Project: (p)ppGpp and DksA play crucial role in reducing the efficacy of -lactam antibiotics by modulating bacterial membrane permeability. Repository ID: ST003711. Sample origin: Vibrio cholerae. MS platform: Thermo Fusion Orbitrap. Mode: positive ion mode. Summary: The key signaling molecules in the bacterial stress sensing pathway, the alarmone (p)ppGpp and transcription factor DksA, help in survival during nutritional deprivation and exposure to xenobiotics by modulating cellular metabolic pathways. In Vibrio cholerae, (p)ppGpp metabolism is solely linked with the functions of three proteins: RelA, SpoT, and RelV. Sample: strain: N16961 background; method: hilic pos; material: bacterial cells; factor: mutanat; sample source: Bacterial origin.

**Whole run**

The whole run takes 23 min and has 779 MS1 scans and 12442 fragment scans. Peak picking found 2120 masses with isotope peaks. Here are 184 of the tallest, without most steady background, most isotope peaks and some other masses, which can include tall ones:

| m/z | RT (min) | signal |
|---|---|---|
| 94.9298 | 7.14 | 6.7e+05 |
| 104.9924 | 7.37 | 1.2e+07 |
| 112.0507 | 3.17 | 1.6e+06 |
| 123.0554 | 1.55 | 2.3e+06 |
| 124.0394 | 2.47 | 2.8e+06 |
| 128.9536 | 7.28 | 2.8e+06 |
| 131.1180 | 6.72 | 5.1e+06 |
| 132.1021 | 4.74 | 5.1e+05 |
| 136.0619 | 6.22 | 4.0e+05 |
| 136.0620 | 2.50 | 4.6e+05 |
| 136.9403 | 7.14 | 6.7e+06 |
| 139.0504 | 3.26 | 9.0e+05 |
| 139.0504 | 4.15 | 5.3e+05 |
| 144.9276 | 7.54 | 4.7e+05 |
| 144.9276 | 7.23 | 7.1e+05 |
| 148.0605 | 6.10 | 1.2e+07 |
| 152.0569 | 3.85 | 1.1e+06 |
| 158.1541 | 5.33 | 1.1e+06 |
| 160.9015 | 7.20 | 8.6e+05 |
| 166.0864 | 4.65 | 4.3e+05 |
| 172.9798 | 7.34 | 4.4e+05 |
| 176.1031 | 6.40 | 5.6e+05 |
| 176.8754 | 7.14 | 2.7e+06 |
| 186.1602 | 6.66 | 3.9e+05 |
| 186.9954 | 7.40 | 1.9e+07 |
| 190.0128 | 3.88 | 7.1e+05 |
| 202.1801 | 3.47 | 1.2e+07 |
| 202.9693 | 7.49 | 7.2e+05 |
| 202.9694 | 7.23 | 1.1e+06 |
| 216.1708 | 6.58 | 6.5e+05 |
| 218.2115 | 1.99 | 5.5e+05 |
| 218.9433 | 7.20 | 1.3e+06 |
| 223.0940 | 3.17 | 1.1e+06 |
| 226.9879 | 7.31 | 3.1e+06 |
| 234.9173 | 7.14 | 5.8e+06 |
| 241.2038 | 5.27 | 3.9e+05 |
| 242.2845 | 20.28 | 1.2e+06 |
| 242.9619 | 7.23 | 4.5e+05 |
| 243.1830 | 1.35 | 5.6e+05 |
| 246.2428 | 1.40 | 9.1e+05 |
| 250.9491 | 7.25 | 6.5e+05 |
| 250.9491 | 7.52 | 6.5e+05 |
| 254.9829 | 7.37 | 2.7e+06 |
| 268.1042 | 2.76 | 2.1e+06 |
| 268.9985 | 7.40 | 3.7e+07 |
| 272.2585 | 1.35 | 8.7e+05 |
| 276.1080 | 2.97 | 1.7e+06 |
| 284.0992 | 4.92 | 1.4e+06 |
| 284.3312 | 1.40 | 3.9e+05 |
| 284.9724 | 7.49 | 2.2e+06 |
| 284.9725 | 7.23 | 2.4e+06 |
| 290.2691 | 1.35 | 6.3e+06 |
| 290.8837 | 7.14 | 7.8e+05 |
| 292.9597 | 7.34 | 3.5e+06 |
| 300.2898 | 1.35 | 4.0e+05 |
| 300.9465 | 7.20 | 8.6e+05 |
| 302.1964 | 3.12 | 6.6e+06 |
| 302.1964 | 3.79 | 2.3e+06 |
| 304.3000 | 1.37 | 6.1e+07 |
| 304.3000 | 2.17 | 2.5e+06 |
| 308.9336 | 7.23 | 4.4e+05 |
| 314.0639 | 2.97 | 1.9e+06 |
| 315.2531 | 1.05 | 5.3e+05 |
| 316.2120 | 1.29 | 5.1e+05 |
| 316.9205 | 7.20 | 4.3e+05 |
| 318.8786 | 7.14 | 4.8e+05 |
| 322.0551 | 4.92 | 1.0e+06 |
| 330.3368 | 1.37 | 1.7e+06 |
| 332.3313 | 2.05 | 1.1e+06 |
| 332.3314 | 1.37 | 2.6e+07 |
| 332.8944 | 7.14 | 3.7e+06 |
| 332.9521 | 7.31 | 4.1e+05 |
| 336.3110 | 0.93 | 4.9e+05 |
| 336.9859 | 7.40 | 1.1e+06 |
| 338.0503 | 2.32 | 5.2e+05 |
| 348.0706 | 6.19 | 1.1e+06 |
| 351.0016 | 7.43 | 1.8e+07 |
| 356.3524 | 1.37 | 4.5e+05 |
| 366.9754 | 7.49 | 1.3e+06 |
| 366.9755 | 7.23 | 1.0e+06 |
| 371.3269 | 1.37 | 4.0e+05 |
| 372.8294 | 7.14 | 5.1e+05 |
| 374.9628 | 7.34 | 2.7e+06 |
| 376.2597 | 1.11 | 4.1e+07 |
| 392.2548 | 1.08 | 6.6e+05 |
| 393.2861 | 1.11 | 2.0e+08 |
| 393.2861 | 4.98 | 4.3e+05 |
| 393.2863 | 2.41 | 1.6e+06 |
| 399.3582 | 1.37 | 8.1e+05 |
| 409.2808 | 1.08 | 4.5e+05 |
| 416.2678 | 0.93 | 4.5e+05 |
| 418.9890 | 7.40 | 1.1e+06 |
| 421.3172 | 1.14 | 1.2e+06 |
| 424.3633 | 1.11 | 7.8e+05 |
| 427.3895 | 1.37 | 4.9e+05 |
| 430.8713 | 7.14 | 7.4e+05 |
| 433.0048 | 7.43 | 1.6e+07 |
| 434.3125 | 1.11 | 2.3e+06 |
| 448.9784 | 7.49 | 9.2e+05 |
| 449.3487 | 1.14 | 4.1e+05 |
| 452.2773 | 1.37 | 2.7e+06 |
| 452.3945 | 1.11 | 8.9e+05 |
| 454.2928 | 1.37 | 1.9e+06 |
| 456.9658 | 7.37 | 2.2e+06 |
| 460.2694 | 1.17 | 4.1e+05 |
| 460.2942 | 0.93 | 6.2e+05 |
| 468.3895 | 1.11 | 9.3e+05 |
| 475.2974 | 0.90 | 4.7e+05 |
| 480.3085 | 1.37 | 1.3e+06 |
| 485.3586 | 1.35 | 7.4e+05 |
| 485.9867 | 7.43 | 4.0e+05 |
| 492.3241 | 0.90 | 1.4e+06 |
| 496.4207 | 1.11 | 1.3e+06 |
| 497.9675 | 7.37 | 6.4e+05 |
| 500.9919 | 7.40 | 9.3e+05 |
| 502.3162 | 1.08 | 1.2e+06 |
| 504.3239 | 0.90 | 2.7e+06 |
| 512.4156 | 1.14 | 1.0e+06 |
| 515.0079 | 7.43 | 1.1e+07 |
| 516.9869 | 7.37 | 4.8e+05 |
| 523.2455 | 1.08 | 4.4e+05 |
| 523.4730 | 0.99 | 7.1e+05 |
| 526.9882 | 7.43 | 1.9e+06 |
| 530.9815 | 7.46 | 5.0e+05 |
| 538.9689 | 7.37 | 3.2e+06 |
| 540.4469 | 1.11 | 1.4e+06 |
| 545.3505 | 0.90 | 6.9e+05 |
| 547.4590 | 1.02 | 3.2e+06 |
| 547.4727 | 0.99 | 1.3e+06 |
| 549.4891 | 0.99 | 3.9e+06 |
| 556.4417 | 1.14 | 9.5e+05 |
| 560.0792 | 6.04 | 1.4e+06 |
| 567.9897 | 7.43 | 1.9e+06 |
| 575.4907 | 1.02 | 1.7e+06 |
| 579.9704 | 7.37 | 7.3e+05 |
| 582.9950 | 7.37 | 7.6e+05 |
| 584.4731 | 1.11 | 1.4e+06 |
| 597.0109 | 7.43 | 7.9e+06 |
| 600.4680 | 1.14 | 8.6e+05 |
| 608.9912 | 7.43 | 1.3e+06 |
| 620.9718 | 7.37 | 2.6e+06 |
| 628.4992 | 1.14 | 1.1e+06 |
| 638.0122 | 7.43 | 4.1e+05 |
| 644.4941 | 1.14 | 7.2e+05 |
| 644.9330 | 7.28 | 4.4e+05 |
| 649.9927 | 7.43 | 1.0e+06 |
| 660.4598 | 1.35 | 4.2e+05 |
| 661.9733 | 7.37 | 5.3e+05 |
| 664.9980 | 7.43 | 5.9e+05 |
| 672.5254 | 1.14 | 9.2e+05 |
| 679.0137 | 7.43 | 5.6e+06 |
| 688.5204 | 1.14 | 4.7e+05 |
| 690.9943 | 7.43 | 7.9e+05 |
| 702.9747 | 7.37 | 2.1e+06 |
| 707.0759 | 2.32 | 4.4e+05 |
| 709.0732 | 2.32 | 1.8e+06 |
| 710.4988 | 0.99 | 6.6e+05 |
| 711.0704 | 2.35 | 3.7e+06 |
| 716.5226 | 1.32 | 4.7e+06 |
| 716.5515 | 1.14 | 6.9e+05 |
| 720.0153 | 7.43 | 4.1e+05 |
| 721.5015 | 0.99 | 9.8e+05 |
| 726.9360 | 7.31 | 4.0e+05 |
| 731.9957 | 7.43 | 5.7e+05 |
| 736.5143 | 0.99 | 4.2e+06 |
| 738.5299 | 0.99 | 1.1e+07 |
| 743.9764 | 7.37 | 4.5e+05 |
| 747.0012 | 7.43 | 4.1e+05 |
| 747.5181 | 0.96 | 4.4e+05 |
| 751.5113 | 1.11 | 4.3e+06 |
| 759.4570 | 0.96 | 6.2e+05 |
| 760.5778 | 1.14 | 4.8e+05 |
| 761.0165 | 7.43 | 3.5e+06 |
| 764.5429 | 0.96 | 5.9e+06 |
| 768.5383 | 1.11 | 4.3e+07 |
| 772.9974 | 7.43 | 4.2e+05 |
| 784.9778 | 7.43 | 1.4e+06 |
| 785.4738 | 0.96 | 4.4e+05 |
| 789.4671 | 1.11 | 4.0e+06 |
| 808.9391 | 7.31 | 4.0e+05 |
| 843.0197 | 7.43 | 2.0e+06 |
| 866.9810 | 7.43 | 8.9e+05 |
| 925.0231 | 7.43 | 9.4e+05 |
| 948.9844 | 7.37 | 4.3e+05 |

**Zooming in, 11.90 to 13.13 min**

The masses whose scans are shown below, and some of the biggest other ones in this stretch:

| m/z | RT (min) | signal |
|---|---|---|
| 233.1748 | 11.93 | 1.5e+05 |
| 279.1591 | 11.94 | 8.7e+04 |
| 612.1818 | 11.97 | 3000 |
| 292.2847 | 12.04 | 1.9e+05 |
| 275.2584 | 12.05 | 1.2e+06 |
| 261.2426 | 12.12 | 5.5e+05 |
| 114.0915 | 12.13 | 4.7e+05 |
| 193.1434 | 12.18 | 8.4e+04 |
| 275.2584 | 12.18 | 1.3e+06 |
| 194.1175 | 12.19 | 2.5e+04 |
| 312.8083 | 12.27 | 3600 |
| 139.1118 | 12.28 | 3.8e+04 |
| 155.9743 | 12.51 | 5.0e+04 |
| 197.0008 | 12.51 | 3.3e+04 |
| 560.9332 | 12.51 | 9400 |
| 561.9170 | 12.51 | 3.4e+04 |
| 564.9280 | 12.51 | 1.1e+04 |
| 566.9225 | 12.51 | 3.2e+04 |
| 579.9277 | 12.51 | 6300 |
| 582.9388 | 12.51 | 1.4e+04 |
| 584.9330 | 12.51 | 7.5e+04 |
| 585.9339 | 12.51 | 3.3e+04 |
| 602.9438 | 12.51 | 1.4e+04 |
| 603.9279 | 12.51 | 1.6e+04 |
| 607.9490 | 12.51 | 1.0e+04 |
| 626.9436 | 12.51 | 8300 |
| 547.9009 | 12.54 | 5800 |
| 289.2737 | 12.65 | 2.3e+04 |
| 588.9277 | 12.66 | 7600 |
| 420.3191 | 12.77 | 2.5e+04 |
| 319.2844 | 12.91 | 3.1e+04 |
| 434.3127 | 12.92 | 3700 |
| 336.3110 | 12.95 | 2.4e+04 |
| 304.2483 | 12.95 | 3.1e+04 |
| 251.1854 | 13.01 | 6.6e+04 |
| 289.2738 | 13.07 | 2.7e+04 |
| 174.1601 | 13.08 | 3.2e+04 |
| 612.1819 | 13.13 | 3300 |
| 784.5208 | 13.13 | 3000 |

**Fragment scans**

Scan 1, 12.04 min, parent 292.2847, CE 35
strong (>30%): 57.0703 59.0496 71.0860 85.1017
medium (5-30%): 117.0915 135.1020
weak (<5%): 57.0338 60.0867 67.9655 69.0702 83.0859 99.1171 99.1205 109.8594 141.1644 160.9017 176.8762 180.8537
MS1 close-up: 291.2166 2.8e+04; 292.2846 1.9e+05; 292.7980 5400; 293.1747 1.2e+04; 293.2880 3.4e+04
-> C16H38NO3+; most likely C16H34O3 as [M+NH4]+. No structure assigned. Estimated probability 0.95.
Peak formulas, by exact mass:
- 135.1020 C6H15O3+
- 117.0915 C6H13O2+
- 85.1017 C6H13+
- 71.0860 C5H11+
- 59.0496 C3H7O+
- 57.0703 C4H9+

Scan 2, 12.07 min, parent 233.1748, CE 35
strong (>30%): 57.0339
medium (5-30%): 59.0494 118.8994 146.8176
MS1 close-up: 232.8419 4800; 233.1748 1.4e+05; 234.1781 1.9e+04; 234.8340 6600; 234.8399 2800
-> The ion is C12H25O4+. Estimated probability 0.91.
Candidates for C12H26O5 [M+H-H2O]+, with the chance of each:
- Tetrapropylene glycol, CC(O)COC(C)COC(C)COC(C)CO: 0.15
- other: 0.85
Peak formulas, by exact mass:
- 59.0494 C3H7O+
- 57.0339 C3H5O+

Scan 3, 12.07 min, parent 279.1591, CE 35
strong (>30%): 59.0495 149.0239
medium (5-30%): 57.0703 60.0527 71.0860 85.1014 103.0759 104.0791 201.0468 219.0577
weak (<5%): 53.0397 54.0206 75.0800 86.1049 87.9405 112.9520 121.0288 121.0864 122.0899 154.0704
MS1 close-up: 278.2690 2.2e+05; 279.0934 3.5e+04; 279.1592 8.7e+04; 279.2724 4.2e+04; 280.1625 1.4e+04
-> The ion is C16H23O4+. Estimated probability 1.00. Likely class: Benzene and substituted derivatives.
Candidates for C16H22O4 [M+H]+, with the chance of each:
- Octyl hydrogen phthalate, CCCCCCCCOC(=O)c1ccccc1C(=O)O: 0.16
- Diisobutyl phthalate, CC(C)COC(=O)c1ccccc1C(=O)OCC(C)C: 0.06
- Dibutyl phthalate, CCCCOC(=O)c1ccccc1C(=O)OCCCC: 0.05
- other: 0.73
Peak formulas, by exact mass:
- 149.0239 C8H5O3+
- 103.0759 C5H11O2+
- 85.1014 C6H13+
- 71.0860 C5H11+
- 59.0495 C3H7O+
- 57.0703 C4H9+

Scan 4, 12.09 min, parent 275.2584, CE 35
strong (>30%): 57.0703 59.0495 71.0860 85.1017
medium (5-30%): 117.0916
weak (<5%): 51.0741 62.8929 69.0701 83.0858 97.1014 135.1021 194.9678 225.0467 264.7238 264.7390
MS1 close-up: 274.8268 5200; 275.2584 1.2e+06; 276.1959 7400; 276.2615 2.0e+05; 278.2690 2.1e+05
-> C16H35O3+; most likely C16H34O3 as [M+H]+. No structure assigned. Estimated probability 0.99.
Candidates for C16H34O3 [M+H]+, with the chance of each:
- 1-(1-decoxypropan-2-yloxy)propan-2-ol, CCCCCCCCCCOCC(C)OCC(C)O: 0.11
- CC(C)CCCC(C)CCOCC(C)OCC(C)O (in silico): 0.08
- other: 0.81
Peak formulas, by exact mass:
- 117.0916 C6H13O2+
- 85.1017 C6H13+
- 71.0860 C5H11+
- 59.0495 C3H7O+
- 57.0703 C4H9+

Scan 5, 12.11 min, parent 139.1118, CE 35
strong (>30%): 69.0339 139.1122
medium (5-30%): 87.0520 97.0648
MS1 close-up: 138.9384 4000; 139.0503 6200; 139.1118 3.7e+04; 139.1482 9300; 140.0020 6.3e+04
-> The ion is C9H15O+. Estimated probability 1.00.
Candidates for C9H14O [M+H]+, with the chance of each:
- Isophorone, CC1=CC(=O)CC(C)(C)C1: 0.37
- 1-ethoxy-3-methylidenehexa-1,5-diene, C=CCC(=C)C=COCC: 0.04
- 6-methylideneoct-1-en-4-one, C=CCC(=O)CC(=C)CC: 0.04
- other: 0.55
Peak formulas, by exact mass:
- 139.1122 C9H15O+ (precursor)
- 97.0648 C6H9O+ loss of C3H6
- 69.0339 C4H5O+ loss of C5H10

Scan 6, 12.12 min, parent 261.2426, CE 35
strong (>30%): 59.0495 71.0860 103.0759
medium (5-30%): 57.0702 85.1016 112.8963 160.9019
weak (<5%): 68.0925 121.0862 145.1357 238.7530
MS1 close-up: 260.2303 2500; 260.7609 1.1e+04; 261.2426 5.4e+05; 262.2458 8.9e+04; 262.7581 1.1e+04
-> C15H33O3+; most likely C15H32O3 as [M+H]+. No structure assigned. Estimated probability 0.97. Likely class: Organooxygen compounds.
Candidates for C15H32O3 [M+H]+, with the chance of each:
- 1-[2-(2-methoxyethoxy)ethoxy]decane, CCCCCCCCCCOCCOCCOC: 0.45
- other: 0.55
Peak formulas, by exact mass:
- 103.0759 C5H11O2+
- 85.1016 C6H13+
- 71.0860 C5H11+
- 59.0495 C3H7O+
- 57.0702 C4H9+

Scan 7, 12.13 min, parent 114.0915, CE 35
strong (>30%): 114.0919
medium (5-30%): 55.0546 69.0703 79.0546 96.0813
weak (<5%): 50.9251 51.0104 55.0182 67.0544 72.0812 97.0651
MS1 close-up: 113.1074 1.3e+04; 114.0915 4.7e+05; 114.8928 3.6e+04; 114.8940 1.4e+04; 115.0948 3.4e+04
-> The ion is C6H12NO+. Estimated probability 1.00.
Peak formulas, by exact mass:
- 114.0919 C6H12NO+ (precursor)
- 97.0651 C6H9O+ loss of NH3
- 96.0813 C6H10N+ loss of H2O
- 79.0546 C6H7+ loss of H2O + NH3
- 72.0812 C4H10N+ loss of C2H2O
- 69.0703 C5H9+ loss of CH3NO
- 67.0544 C5H7+ loss of CH5NO
- 55.0546 C4H7+ loss of C2H5NO
- 55.0182 C3H3O+ loss of C3H9N

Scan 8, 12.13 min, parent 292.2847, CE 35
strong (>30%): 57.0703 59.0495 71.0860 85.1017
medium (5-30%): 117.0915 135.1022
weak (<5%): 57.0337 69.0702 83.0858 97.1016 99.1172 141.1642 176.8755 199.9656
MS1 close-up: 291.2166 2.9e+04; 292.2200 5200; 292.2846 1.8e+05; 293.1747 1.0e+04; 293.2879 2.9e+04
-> C16H38NO3+; most likely C16H34O3 as [M+NH4]+. No structure assigned. Estimated probability 0.95.
Peak formulas, by exact mass:
- 135.1022 C6H15O3+
- 117.0915 C6H13O2+
- 85.1017 C6H13+
- 71.0860 C5H11+
- 59.0495 C3H7O+
- 57.0703 C4H9+

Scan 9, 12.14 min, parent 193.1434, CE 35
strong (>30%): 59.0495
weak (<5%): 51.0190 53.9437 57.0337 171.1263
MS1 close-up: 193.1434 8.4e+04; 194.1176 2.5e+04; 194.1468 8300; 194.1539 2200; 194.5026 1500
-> C9H21O4+; most likely C9H20O4 as [M+H]+. No structure assigned. Estimated probability 0.98. Likely class: Organooxygen compounds.
Candidates for C9H20O4 [M+H]+, with the chance of each:
- 2-[2-(2-hydroxypropoxy)propoxy]propan-1-ol, CC(O)COC(C)COC(C)CO: 0.13
- 3-[3-(3-hydroxypropoxy)propoxy]propan-1-ol, OCCCOCCCOCCCO: 0.08
- other: 0.79
Peak formulas, by exact mass:
- 59.0495 C3H7O+
- 57.0337 C3H5O+

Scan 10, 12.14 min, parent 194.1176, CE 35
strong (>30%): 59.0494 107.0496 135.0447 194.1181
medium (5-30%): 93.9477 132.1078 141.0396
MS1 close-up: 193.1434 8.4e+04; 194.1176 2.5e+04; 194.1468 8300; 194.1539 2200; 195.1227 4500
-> The ion is C11H16NO2+. Estimated probability 1.00.
Candidates for C11H16NO2 [M]+, with the chance of each:
- (4-carboxyphenyl)methyl-trimethylazanium, C[N+](C)(C)Cc1ccc(C(=O)O)cc1: 0.33
- other: 0.67
Peak formulas, by exact mass:
- 194.1181 C11H16NO2+ (precursor)
- 135.0447 C8H7O2+ loss of C3H9N
- 107.0496 C7H7O+ loss of C4H9NO
- 59.0494 C3H7O+

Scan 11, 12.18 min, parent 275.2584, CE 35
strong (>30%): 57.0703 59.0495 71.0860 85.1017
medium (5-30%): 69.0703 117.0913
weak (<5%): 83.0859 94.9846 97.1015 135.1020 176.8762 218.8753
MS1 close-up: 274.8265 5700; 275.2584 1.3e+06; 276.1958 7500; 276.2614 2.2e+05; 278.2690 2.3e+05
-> C16H35O3+; most likely C16H34O3 as [M+H]+. No structure assigned. Estimated probability 0.99.
Candidates for C16H34O3 [M+H]+, with the chance of each:
- 1-(1-decoxypropan-2-yloxy)propan-2-ol, CCCCCCCCCCOCC(C)OCC(C)O: 0.11
- CC(C)CCCC(C)CCOCC(C)OCC(C)O (in silico): 0.08
- other: 0.81
Peak formulas, by exact mass:
- 117.0913 C6H13O2+
- 85.1017 C6H13+
- 71.0860 C5H11+
- 69.0703 C5H9+
- 59.0495 C3H7O+
- 57.0703 C4H9+

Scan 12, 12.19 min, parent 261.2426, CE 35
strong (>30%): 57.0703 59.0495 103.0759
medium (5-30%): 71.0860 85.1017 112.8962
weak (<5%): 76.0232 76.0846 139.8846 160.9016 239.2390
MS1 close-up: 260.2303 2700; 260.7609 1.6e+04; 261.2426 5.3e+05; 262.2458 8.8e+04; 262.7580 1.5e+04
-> C15H33O3+; most likely C15H32O3 as [M+H]+. No structure assigned. Estimated probability 0.97. Likely class: Organooxygen compounds.
Candidates for C15H32O3 [M+H]+, with the chance of each:
- 1-[2-(2-methoxyethoxy)ethoxy]decane, CCCCCCCCCCOCCOCCOC: 0.45
- other: 0.55
Peak formulas, by exact mass:
- 103.0759 C5H11O2+
- 85.1017 C6H13+
- 71.0860 C5H11+
- 59.0495 C3H7O+
- 57.0703 C4H9+

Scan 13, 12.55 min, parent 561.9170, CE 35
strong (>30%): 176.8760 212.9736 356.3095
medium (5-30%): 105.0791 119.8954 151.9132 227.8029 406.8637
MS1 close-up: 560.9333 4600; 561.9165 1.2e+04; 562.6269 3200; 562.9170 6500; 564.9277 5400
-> Likely inorganic or metal-containing ion. Estimated probability 0.65.

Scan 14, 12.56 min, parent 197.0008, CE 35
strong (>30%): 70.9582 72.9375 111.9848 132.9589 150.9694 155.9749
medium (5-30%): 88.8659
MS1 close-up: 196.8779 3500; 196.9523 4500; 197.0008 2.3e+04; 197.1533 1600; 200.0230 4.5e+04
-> Likely inorganic or metal-containing ion. Estimated probability 0.80.

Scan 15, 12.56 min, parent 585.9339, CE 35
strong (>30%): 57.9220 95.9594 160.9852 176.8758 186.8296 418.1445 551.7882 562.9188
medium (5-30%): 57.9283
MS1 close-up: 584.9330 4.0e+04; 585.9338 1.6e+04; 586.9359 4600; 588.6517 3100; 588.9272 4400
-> Likely inorganic or metal-containing ion. Estimated probability 0.65.

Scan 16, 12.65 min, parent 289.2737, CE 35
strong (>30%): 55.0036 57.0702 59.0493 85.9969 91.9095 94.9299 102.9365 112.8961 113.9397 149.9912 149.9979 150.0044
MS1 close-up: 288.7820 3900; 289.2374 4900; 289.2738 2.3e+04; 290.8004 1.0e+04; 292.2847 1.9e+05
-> Best ion formula, uncertain: C17H37O3+. A better scan would help confirm this. Much of the strong signal is not assigned to this ion.

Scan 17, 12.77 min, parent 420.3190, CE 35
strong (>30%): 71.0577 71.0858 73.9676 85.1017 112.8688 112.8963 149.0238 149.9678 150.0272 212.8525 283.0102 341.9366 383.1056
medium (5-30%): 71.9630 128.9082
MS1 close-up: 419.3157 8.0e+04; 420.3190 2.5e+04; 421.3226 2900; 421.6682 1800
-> The ion is C26H43O4+. What was isolated is the M+1 isotope of that ion.

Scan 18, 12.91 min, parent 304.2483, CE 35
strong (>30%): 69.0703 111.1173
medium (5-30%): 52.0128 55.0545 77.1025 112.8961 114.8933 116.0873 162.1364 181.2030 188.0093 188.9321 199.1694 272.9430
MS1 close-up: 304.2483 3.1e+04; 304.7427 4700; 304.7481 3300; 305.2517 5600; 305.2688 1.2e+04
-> The ion is C16H34NO4+. This ion alone may not settle the call. Estimated probability 0.93.
Peak formulas, by exact mass:
- 199.1694 C12H23O2+
- 111.1173 C8H15+
- 69.0703 C5H9+
- 55.0545 C4H7+

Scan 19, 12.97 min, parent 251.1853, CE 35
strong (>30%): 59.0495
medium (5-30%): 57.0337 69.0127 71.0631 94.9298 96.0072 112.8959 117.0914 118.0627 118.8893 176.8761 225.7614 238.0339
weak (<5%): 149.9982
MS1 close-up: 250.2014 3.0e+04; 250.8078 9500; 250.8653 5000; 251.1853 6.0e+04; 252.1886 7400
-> The ion is C12H27O5+. This ion alone may not settle the call. Estimated probability 0.96.
Peak formulas, by exact mass:
- 117.0914 C6H13O2+
- 59.0495 C3H7O+
- 57.0337 C3H5O+

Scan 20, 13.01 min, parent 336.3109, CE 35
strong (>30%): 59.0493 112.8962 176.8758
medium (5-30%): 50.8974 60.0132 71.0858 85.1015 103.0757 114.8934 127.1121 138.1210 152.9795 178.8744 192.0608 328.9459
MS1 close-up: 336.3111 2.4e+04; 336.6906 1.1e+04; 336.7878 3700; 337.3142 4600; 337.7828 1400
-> Best ion formula, uncertain: C18H42NO4+. A better scan would help confirm this. Much of the strong signal is not assigned to this ion.

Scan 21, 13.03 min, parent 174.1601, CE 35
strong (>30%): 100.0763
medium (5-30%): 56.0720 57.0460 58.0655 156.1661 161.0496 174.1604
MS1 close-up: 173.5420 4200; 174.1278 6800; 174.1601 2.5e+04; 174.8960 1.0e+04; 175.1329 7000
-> C8H20N3O+; most likely C8H19N3O as [M+H]+. No structure assigned. Estimated probability 0.94. Likely class: Carboxylic acids and derivatives.
Candidates for C8H19N3O [M+H]+, with the chance of each:
- N-[3-(3-aminopropylamino)propyl]acetamide, CC(=O)NCCCNCCCN: 0.13
- other: 0.87
Peak formulas, by exact mass:
- 174.1604 C8H20N3O+ (precursor)
- 100.0763 C5H10NO+ loss of C3H10N2
- 58.0655 C3H8N+
- 57.0460 C2H5N2+

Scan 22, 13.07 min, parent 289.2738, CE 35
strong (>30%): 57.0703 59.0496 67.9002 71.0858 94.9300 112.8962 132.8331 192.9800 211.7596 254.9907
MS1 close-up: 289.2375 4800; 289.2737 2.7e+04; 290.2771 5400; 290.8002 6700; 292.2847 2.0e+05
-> Best ion formula, uncertain: C17H37O3+. Much of the strong signal is not assigned to this ion.

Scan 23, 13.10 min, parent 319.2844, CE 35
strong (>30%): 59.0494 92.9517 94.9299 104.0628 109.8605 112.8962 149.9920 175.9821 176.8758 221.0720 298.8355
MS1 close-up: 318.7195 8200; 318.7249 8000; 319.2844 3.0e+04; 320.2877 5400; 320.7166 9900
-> Best ion formula, uncertain: C18H39O4+. This ion alone may not settle the call. Much of the strong signal is not assigned to this ion.

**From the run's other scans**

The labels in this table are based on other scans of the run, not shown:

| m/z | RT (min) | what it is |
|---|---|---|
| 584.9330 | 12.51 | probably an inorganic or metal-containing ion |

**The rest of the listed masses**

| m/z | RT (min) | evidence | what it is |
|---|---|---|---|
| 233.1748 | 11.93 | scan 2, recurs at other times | C12H25O4+ (perhaps background, or a peak's tail) |
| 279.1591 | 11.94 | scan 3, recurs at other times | C16H23O4+ (perhaps background, or a peak's tail) |
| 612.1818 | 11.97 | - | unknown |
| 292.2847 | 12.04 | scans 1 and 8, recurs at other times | probably C16H34O3 [M+NH4]+ (perhaps background, or a peak's tail) |
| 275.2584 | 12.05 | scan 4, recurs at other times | probably C16H34O3 [M+H]+ (perhaps background, or a peak's tail) |
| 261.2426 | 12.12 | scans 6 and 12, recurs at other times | probably C15H32O3 [M+H]+ (perhaps background, or a peak's tail) |
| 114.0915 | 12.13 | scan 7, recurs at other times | C6H12NO+ (perhaps background, or a peak's tail) |
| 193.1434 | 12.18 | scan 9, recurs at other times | probably C9H20O4 [M+H]+ (perhaps background, or a peak's tail) |
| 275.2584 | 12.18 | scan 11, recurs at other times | probably C16H34O3 [M+H]+ (perhaps background, or a peak's tail) |
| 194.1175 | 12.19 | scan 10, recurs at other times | C11H16NO2+ (perhaps background, or a peak's tail) |
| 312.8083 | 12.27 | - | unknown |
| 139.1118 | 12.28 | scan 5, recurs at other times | C9H15O+ (perhaps background, or a peak's tail) |
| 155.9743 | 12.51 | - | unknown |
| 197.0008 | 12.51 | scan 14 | probably an inorganic or metal-containing ion |
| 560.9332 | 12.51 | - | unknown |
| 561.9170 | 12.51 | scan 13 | probably an inorganic or metal-containing ion |
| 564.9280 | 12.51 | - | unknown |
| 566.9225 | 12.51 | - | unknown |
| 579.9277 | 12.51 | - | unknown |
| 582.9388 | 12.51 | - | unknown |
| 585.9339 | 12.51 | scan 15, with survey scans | probably an isotope peak of 584.9330 |
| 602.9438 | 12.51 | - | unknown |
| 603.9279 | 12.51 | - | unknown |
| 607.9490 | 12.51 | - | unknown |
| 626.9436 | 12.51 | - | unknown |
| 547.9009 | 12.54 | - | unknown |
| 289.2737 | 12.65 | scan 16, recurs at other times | tentatively C17H37O3+ (the spectrum may be mixed) (perhaps background, or a peak's tail) |
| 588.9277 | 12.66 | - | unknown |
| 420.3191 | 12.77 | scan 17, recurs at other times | perhaps an isotope peak of C26H43O4+ (perhaps background, or a peak's tail) |
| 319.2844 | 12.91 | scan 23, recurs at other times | tentatively C18H39O4+ (the spectrum may be mixed) (perhaps background, or a peak's tail) |
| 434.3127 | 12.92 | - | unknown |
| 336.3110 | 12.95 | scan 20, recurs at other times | tentatively C18H42NO4+ (the spectrum may be mixed) (perhaps background, or a peak's tail) |
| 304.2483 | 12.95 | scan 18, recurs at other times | probably C16H34NO4+ (perhaps background, or a peak's tail) |
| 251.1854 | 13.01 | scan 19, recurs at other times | probably C12H27O5+ (perhaps background, or a peak's tail) |
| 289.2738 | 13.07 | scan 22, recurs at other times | tentatively C17H37O3+ (the spectrum may be mixed) (perhaps background, or a peak's tail) |
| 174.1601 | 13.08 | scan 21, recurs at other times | probably C8H19N3O [M+H]+ (perhaps background, or a peak's tail) |
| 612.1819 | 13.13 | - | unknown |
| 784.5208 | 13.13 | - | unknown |